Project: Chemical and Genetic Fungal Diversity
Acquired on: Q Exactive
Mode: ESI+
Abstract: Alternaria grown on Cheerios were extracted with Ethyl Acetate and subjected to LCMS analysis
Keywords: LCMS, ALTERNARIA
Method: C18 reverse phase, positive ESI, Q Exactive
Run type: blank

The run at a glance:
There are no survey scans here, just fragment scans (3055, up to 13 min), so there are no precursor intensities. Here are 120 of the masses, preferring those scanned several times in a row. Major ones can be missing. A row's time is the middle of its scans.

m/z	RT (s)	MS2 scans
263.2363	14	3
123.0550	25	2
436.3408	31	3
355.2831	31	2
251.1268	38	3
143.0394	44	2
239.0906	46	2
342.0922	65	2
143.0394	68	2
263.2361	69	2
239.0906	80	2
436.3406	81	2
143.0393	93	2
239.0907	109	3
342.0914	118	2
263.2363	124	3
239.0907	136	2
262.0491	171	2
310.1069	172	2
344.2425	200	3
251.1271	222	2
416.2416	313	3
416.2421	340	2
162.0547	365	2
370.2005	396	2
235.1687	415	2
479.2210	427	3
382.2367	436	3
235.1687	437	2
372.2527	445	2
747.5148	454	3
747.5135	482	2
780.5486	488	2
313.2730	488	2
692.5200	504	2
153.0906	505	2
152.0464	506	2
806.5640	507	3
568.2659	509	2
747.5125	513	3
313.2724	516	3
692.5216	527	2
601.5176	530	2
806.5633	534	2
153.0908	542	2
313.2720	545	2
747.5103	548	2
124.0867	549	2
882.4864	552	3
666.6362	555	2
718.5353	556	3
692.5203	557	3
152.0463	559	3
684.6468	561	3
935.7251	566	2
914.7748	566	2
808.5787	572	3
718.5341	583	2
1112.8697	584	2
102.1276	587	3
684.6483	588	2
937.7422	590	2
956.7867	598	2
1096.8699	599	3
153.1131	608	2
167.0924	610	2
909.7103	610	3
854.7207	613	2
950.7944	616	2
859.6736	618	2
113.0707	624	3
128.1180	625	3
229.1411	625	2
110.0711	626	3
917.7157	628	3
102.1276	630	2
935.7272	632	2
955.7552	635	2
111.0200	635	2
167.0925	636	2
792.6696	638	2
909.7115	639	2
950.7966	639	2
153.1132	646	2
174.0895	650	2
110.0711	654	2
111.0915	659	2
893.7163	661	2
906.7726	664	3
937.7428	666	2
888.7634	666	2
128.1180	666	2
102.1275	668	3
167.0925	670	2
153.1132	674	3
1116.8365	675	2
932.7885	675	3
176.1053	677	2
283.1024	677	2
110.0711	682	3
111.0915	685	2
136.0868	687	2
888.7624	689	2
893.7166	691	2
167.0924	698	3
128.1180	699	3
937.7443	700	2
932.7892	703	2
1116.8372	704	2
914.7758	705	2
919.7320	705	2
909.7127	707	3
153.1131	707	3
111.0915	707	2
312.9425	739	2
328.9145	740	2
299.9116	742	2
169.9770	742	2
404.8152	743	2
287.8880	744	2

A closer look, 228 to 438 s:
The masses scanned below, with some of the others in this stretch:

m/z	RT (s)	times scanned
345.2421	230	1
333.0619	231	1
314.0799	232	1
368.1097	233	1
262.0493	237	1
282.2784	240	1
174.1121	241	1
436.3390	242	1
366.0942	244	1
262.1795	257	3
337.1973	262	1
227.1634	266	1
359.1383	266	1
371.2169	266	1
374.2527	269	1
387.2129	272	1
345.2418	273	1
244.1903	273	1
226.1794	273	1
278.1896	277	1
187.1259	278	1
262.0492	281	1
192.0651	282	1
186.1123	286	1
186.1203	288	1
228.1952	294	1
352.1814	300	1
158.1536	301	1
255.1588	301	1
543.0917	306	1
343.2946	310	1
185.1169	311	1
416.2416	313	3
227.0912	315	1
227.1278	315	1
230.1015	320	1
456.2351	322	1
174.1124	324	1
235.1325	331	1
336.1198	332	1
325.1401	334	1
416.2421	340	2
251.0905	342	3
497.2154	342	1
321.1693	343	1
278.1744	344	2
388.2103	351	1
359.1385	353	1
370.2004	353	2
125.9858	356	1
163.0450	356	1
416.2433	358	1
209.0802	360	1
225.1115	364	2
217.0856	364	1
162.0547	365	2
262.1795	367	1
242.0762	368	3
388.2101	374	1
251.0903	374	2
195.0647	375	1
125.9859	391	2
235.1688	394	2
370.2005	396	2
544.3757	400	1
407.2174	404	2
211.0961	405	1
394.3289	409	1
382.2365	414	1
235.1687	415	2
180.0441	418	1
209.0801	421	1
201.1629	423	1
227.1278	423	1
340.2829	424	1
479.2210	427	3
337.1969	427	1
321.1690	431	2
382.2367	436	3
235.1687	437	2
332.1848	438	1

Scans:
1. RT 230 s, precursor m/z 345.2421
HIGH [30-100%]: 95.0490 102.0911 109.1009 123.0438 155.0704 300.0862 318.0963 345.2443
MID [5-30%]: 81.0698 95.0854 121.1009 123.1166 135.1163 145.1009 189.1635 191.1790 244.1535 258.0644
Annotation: The ion is C22H33O3+. (p = 0.98).
Annotated peaks:
  m/z 81.0698 C6H9+
  m/z 95.0490 C6H7O+
  m/z 95.0854 C7H11+
  m/z 109.1009 C8H13+
  m/z 121.1009 C9H13+
  m/z 123.0438 C7H7O2+
  m/z 123.1166 C9H15+
  m/z 135.1163 C10H15+
  m/z 145.1009 C11H13+
  m/z 155.0704 C8H11O3+
  m/z 189.1635 C14H21+
  m/z 191.1790 C14H23+
  m/z 345.2443 C22H33O3+ precursor

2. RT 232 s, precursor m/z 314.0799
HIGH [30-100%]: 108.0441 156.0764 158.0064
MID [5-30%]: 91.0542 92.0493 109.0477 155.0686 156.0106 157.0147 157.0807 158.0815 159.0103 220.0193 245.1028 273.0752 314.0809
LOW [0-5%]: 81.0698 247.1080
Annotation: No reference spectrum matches. Formula: undetermined. Small ions: 156.0764 C6H10N3O2+, 108.0441 C6H6NO+, 92.0493 C6H6N+, 91.0542 C7H7+.

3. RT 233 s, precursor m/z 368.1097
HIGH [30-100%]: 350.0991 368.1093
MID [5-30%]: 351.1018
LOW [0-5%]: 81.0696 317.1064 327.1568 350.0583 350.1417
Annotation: Ion formula probably C18H19NNaO6+. This scan alone may not settle the call. (p = 0.69).
Annotated peaks:
  m/z 350.0991 C18H17NNaO5+
  m/z 368.1093 C18H19NNaO6+ precursor

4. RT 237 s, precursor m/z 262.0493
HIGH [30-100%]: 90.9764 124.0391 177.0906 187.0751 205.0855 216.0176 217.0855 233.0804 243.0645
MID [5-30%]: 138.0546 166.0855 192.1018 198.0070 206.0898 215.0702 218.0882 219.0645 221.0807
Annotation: Probably not a sample metabolite as such: calcium adduct ion, CaC7H15N4O2Cl+. (p = 0.64)

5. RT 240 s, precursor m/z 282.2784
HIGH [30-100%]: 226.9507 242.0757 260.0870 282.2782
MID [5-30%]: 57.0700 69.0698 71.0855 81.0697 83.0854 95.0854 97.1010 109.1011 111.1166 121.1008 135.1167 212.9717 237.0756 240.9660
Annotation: The ion is C18H36NO+.

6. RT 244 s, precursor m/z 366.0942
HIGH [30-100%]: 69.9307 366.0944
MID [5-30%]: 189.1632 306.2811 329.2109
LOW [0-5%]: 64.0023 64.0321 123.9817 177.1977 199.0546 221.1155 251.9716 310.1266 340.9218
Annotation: Ion formula probably C18H17NNaO6+. Another ion of the same compound would help confirm this.

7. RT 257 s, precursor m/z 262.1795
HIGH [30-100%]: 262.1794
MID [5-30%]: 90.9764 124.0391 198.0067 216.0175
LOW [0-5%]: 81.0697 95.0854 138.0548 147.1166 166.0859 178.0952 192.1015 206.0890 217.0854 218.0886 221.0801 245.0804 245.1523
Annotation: The ion is C16H24NO2+. This scan alone may not settle the call.

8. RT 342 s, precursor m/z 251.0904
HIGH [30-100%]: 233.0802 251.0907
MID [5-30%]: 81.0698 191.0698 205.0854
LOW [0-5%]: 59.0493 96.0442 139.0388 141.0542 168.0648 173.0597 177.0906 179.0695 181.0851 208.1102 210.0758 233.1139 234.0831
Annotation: Likely Citrinin, CC1=C2C(=COC(C)C2C)C(=O)C(C(=O)O)=C1O (C13H14O5, [M+H]+). (p = 0.82).
Annotated peaks:
  m/z 59.0493 C3H7O+
  m/z 81.0698 C6H9+
  m/z 139.0388 C7H7O3+
  m/z 141.0542 C7H9O3+
  m/z 173.0597 C11H9O2+
  m/z 177.0906 C11H13O2+
  m/z 179.0695 C10H11O3+
  m/z 181.0851 C10H13O3+
  m/z 191.0698 C11H11O3+
  m/z 205.0854 C12H13O3+
  m/z 233.0802 C13H13O4+
  m/z 251.0907 C13H15O5+ precursor
Structure candidates for C13H14O5 [M+H]+, most likely first:
  Citrinin, CC1=C2C(=COC(C)C2C)C(=O)C(C(=O)O)=C1O: 82%
  none of these: 18%

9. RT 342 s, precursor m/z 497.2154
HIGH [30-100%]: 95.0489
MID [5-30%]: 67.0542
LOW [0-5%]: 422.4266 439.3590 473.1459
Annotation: Ion formula probably C28H33O8+. (p = 0.54).
Annotated peaks:
  m/z 67.0542 C5H7+
  m/z 95.0489 C6H7O+

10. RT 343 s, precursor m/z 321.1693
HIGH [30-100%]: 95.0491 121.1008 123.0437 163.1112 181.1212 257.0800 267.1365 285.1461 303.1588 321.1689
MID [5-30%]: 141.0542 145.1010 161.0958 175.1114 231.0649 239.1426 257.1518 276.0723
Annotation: Ion C18H25O5+, likely [M+H]+ of C18H24O5; structure open. (p = 0.85).
Annotated peaks:
  m/z 95.0491 C6H7O+
  m/z 121.1008 C9H13+
  m/z 123.0437 C7H7O2+
  m/z 141.0542 C7H9O3+
  m/z 145.1010 C11H13+
  m/z 161.0958 C11H13O+
  m/z 163.1112 C11H15O+
  m/z 175.1114 C12H15O+
  m/z 181.1212 C11H17O2+
  m/z 239.1426 C17H19O+
  m/z 267.1365 C18H19O2+
  m/z 303.1588 C18H23O4+
  m/z 321.1689 C18H25O5+ precursor

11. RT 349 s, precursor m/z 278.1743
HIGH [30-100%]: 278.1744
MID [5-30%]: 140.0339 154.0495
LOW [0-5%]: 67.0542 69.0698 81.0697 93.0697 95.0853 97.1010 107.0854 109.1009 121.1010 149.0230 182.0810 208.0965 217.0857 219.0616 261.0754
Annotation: Ion C16H24NO3+, likely [M+H]+ of C16H23NO3; structure open. (p = 0.86).
Annotated peaks:
  m/z 67.0542 C5H7+
  m/z 69.0698 C5H9+
  m/z 81.0697 C6H9+
  m/z 93.0697 C7H9+
  m/z 95.0853 C7H11+
  m/z 97.1010 C7H13+
  m/z 107.0854 C8H11+
  m/z 109.1009 C8H13+
  m/z 121.1010 C9H13+
  m/z 140.0339 C6H6NO3+
  m/z 149.0230 C8H5O3+
  m/z 154.0495 C7H8NO3+
  m/z 182.0810 C9H12NO3+
  m/z 208.0965 C11H14NO3+
  m/z 278.1744 C16H24NO3+ precursor
Structure candidates for C16H23NO3 [M+H]+, most likely first:
  Cordypyridone B, C=CC1(C)CC(C)CC(C)C1c1c(O)ccn(O)c1=O: 33%
  CC1CC(C)C2c3c(ccn(O)c3=O)OC(C)C2(C)C1: 16%
  C=CCC1CC(C)CC(C)C1c1c(O)ccn(O)c1=O: 12%
  Hypocrellutin A, CC1CC(C)C2c3c(ccn(O)c3=O)OC(C)(C1)C2C: 10%
  none of these: 29%

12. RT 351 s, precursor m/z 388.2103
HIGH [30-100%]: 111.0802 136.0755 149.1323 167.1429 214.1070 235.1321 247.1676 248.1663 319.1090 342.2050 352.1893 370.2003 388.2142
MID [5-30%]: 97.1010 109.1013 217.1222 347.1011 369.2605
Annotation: Ion C22H30NO5+, likely [M+H]+ of C22H29NO5; structure open. This scan alone may not settle the call. (p = 0.79).
Annotated peaks:
  m/z 97.1010 C7H13+
  m/z 109.1013 C8H13+
  m/z 111.0802 C7H11O+
  m/z 136.0755 C8H10NO+
  m/z 149.1323 C11H17+
  m/z 167.1429 C11H19O+
  m/z 214.1070 C10H16NO4+
  m/z 217.1222 C14H17O2+
  m/z 235.1321 C14H19O3+
  m/z 342.2050 C21H28NO3+
  m/z 352.1893 C22H26NO3+
  m/z 370.2003 C22H28NO4+
  m/z 388.2142 C22H30NO5+ precursor

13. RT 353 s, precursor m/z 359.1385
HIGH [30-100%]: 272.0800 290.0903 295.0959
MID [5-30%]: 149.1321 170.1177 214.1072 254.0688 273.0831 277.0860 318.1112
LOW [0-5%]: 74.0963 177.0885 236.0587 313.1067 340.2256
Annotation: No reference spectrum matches. Formula: undetermined. Small ions: 170.1177 C9H16NO2+, 149.1321 C11H17+.

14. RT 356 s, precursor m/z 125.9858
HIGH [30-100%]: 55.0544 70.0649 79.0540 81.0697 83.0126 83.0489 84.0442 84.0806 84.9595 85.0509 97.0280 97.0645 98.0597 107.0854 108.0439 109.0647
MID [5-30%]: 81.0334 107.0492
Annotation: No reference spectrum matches. Formula: undetermined.

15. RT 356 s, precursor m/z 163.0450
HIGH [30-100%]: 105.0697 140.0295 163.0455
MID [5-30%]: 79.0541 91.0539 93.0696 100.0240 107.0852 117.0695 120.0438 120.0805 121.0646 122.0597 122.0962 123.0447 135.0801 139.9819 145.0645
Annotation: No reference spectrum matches. Formula: undetermined. Small ions: 117.0695 C9H9+, 91.0539 C7H7+.

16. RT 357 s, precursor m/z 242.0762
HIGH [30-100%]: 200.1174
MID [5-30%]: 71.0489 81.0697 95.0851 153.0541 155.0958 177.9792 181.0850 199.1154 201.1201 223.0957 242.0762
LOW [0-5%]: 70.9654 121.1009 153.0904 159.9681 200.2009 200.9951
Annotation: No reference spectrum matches. Formula: undetermined. Small ions: 71.0489 C4H7O+.

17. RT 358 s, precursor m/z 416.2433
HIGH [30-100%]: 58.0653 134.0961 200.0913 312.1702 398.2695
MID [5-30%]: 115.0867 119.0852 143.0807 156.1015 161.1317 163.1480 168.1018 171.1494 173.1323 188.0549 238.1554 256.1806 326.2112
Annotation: Ion C24H34NO5+, likely [M+H]+ of C24H33NO5; structure open. This scan alone may not settle the call. (p = 0.70).
Annotated peaks:
  m/z 58.0653 C3H8N+
  m/z 119.0852 C9H11+
  m/z 134.0961 C9H12N+
  m/z 156.1015 C8H14NO2+
  m/z 161.1317 C12H17+
  m/z 163.1480 C12H19+
  m/z 168.1018 C9H14NO2+
  m/z 173.1323 C13H17+
  m/z 188.0549 C7H10NO5+
  m/z 200.0913 C9H14NO4+
  m/z 238.1554 C14H22O3+•
  m/z 312.1702 C20H24O3+•
  m/z 326.2112 C21H28NO2+

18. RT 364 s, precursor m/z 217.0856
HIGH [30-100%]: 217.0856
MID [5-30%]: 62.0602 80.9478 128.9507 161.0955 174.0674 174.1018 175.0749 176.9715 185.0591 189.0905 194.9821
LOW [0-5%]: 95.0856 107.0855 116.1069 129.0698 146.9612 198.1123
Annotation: The ion is C13H13O3+. Another ion of the same compound would help confirm this.

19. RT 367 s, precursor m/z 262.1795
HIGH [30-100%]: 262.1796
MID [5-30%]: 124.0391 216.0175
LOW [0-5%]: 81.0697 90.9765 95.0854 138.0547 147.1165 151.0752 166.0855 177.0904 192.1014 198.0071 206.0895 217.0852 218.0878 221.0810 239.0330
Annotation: Ion C16H24NO2+, likely [M+H]+ of C16H23NO2; structure open. This scan alone may not settle the call. (p = 0.79).
Annotated peaks:
  m/z 81.0697 C6H9+
  m/z 95.0854 C7H11+
  m/z 124.0391 C6H6NO2+
  m/z 138.0547 C7H8NO2+
  m/z 147.1165 C11H15+
  m/z 151.0752 C9H11O2+
  m/z 166.0855 C9H12NO2+
  m/z 177.0904 C11H13O2+
  m/z 192.1014 C11H14NO2+
  m/z 262.1796 C16H24NO2+ precursor

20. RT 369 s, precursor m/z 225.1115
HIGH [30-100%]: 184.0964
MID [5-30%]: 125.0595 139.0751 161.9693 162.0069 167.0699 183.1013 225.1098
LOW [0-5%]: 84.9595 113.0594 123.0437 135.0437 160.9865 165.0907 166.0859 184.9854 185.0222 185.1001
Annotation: Ion C12H17O4+, likely [M+H]+ of C12H16O4; structure open. Some main peaks are unassigned, so the spectrum may be mixed.

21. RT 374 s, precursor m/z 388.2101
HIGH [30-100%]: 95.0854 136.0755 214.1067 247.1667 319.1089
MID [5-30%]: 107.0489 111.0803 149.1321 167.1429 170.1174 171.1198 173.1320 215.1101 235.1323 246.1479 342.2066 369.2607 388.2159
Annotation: Ion formula probably C22H30NO5+. This scan alone may not settle the call. (p = 0.90).
Annotated peaks:
  m/z 95.0854 C7H11+
  m/z 107.0489 C7H7O+
  m/z 111.0803 C7H11O+
  m/z 136.0755 C8H10NO+
  m/z 149.1321 C11H17+
  m/z 167.1429 C11H19O+
  m/z 170.1174 C9H16NO2+
  m/z 173.1320 C13H17+
  m/z 214.1067 C10H16NO4+
  m/z 235.1323 C14H19O3+
  m/z 246.1479 C15H20NO2+
  m/z 342.2066 C21H28NO3+

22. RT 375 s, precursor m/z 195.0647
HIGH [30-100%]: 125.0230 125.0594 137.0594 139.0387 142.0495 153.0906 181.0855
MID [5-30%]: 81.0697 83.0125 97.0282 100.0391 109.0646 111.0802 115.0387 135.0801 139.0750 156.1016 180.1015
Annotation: Ion C10H11O4+, likely [M+H]+ of C10H10O4; structure open. (p = 0.80).
Annotated peaks:
  m/z 81.0697 C6H9+
  m/z 83.0125 C4H3O2+
  m/z 97.0282 C5H5O2+
  m/z 109.0646 C7H9O+
  m/z 111.0802 C7H11O+
  m/z 115.0387 C5H7O3+
  m/z 125.0230 C6H5O3+
  m/z 125.0594 C7H9O2+
  m/z 137.0594 C8H9O2+
  m/z 139.0387 C7H7O3+
  m/z 139.0750 C8H11O2+

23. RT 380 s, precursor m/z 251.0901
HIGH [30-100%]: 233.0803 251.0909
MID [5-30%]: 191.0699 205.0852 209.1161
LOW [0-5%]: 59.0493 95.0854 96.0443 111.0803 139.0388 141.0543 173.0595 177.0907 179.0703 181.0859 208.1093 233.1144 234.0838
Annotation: Likely Citrinin, CC1=C2C(=COC(C)C2C)C(=O)C(C(=O)O)=C1O (C13H14O5, [M+H]+). (p = 0.81).
Annotated peaks:
  m/z 59.0493 C3H7O+
  m/z 95.0854 C7H11+
  m/z 111.0803 C7H11O+
  m/z 139.0388 C7H7O3+
  m/z 141.0543 C7H9O3+
  m/z 173.0595 C11H9O2+
  m/z 177.0907 C11H13O2+
  m/z 179.0703 C10H11O3+
  m/z 181.0859 C10H13O3+
  m/z 191.0699 C11H11O3+
  m/z 205.0852 C12H13O3+
  m/z 233.0803 C13H13O4+
  m/z 251.0909 C13H15O5+ precursor
Structure candidates for C13H14O5 [M+H]+, most likely first:
  Citrinin, CC1=C2C(=COC(C)C2C)C(=O)C(C(=O)O)=C1O: 81%
  none of these: 19%

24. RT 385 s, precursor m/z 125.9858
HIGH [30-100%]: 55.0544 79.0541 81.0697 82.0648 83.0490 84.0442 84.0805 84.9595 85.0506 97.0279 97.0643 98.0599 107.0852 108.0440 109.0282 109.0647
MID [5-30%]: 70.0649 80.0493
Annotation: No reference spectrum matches. Formula: undetermined.

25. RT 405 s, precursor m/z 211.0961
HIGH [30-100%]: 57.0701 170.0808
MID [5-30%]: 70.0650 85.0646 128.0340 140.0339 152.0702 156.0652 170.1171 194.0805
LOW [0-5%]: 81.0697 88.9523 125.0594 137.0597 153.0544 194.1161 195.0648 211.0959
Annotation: Ion formula probably C11H15O4+. (p = 0.59).
Annotated peaks:
  m/z 57.0701 C4H9+
  m/z 85.0646 C5H9O+
  m/z 195.0648 C10H11O4+
  m/z 211.0959 C11H15O4+ precursor

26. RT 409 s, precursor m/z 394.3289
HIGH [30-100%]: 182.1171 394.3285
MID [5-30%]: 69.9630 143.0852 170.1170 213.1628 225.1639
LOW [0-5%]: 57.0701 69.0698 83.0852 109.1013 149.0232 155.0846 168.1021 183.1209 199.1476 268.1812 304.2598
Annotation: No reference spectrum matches. Formula: undetermined. Small ions: 170.1170 C9H16NO2+, 143.0852 C11H11+, 69.0698 C5H9+, 57.0701 C4H9+.

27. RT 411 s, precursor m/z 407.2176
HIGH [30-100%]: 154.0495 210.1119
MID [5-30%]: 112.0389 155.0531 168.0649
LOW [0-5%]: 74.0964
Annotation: Ion formula probably C24H32NaO4+. Another ion of the same compound would help confirm this. Some main peaks are unassigned, so the spectrum may be mixed.

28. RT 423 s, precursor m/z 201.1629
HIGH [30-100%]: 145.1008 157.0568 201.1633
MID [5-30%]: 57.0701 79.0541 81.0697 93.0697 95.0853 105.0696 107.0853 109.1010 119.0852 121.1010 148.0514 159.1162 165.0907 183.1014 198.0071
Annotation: Ion formula probably C15H21+. (p = 0.76).
Annotated peaks:
  m/z 57.0701 C4H9+
  m/z 79.0541 C6H7+
  m/z 81.0697 C6H9+
  m/z 93.0697 C7H9+
  m/z 95.0853 C7H11+
  m/z 105.0696 C8H9+
  m/z 107.0853 C8H11+
  m/z 109.1010 C8H13+
  m/z 119.0852 C9H11+
  m/z 121.1010 C9H13+
  m/z 145.1008 C11H13+
  m/z 159.1162 C12H15+
  m/z 201.1633 C15H21+ precursor

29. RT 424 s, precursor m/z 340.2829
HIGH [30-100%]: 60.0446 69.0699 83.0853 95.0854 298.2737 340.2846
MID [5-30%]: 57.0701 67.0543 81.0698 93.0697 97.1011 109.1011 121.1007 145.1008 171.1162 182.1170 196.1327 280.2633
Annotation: Ion formula probably C20H38NO3+. (p = 0.80).
Annotated peaks:
  m/z 57.0701 C4H9+
  m/z 60.0446 C2H6NO+
  m/z 67.0543 C5H7+
  m/z 69.0699 C5H9+
  m/z 81.0698 C6H9+
  m/z 83.0853 C6H11+
  m/z 93.0697 C7H9+
  m/z 95.0854 C7H11+
  m/z 97.1011 C7H13+
  m/z 109.1011 C8H13+
  m/z 121.1007 C9H13+
  m/z 145.1008 C11H13+
  m/z 171.1162 C13H15+
  m/z 182.1170 C10H16NO2+
  m/z 196.1327 C11H18NO2+
  m/z 280.2633 C18H34NO+
  m/z 298.2737 C18H36NO2+
  m/z 340.2846 C20H38NO3+ precursor

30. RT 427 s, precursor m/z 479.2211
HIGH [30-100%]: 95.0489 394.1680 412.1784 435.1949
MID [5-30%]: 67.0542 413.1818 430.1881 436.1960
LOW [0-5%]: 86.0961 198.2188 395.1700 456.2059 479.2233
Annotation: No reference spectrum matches. Formula: undetermined. Small ions: 95.0489 C6H7O+, 67.0542 C5H7+.

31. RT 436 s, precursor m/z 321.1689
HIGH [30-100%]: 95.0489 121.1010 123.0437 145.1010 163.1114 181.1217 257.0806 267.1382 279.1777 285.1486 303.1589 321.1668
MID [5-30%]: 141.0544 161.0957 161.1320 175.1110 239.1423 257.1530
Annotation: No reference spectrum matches. Formula: undetermined. Precursor loses H2O to 303.1589, 2 H2O to 285.1486, 3 H2O to 267.1382, CH2O2 + H2O to 257.1530. Small ions: 163.1114 C11H15O+, 161.1320 C12H17+, 145.1010 C11H13+, 141.0544 C7H9O3+, 123.0437 C7H7O2+, 121.1010 C9H13+, 95.0489 C6H7O+.

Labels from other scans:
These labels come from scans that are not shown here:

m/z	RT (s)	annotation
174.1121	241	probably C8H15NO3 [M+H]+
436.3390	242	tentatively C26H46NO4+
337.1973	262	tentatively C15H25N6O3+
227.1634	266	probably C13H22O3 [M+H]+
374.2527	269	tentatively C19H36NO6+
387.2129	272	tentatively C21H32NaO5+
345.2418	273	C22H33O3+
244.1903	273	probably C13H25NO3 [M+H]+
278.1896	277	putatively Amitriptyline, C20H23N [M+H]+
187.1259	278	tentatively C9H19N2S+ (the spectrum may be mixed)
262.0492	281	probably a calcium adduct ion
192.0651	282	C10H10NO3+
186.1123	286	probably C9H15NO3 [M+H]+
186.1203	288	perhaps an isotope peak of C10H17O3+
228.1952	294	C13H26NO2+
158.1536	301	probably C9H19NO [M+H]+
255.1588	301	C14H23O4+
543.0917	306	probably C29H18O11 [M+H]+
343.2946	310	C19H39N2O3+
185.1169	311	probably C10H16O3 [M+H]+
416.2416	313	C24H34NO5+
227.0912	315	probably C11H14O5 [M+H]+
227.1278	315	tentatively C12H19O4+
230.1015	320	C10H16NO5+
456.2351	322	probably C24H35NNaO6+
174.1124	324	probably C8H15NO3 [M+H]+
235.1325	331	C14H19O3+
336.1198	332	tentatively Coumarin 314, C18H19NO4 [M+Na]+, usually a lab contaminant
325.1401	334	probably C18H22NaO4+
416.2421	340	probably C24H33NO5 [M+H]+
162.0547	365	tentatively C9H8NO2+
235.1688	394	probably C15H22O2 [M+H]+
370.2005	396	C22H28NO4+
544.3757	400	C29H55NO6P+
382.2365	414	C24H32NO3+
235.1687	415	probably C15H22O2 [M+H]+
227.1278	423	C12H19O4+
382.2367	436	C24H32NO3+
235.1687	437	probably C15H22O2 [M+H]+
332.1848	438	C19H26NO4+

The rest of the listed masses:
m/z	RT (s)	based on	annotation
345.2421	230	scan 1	C22H33O3+
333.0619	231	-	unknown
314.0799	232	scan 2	unknown
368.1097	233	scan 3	tentatively C18H19NNaO6+
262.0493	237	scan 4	probably a calcium adduct ion
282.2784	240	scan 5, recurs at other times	probably C18H36NO+ (perhaps background, or a peak's tail)
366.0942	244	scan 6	tentatively C18H17NNaO6+
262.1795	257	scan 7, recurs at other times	probably C16H24NO2+ (perhaps background, or a peak's tail)
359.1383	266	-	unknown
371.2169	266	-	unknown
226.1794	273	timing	probably [M+H-H2O]+ of the molecule that gives 244.1903 (C13H25NO3)
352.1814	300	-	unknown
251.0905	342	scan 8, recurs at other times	likely Citrinin, C13H14O5 [M+H]+ (perhaps background, or a peak's tail)
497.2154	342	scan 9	tentatively C28H33O8+
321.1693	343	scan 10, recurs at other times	probably C18H24O5 [M+H]+ (perhaps background, or a peak's tail)
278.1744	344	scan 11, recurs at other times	probably C16H23NO3 [M+H]+ (perhaps background, or a peak's tail)
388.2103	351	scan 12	probably C22H29NO5 [M+H]+
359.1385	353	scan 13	unknown
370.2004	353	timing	probably [M+H-H2O]+ of the molecule that gives 388.2103 (C22H29NO5)
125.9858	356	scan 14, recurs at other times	unknown (perhaps background, or a peak's tail)
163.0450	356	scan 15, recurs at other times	unknown (perhaps background, or a peak's tail)
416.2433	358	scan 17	probably C24H33NO5 [M+H]+
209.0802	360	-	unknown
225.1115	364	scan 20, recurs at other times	probably C12H16O4 [M+H]+ (the spectrum may be mixed) (perhaps background, or a peak's tail)
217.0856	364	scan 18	probably C13H13O3+
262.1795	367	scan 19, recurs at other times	probably C16H23NO2 [M+H]+ (perhaps background, or a peak's tail)
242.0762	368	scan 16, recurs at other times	unknown (perhaps background, or a peak's tail)
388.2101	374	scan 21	tentatively C22H30NO5+
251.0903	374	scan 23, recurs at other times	likely Citrinin, C13H14O5 [M+H]+ (perhaps background, or a peak's tail)
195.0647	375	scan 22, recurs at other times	probably C10H10O4 [M+H]+ (perhaps background, or a peak's tail)
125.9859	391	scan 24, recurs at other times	unknown (perhaps background, or a peak's tail)
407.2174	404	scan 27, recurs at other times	tentatively C24H32NaO4+ (the spectrum may be mixed) (perhaps background, or a peak's tail)
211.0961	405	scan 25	tentatively C11H15O4+
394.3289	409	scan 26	unknown
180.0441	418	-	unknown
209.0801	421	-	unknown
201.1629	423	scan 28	tentatively C15H21+
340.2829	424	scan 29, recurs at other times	tentatively C20H38NO3+ (perhaps background, or a peak's tail)
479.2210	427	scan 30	unknown
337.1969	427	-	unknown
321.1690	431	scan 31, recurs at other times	unknown (perhaps background, or a peak's tail)

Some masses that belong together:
- At 273 s, 2 masses probably come from one molecule, C13H25NO3: 244.1903 [M+H]+ and 226.1794 [M+H-H2O]+.
- At 351 s, 2 masses probably come from one molecule, C22H29NO5: 388.2103 [M+H]+ and 370.2004 [M+H-H2O]+.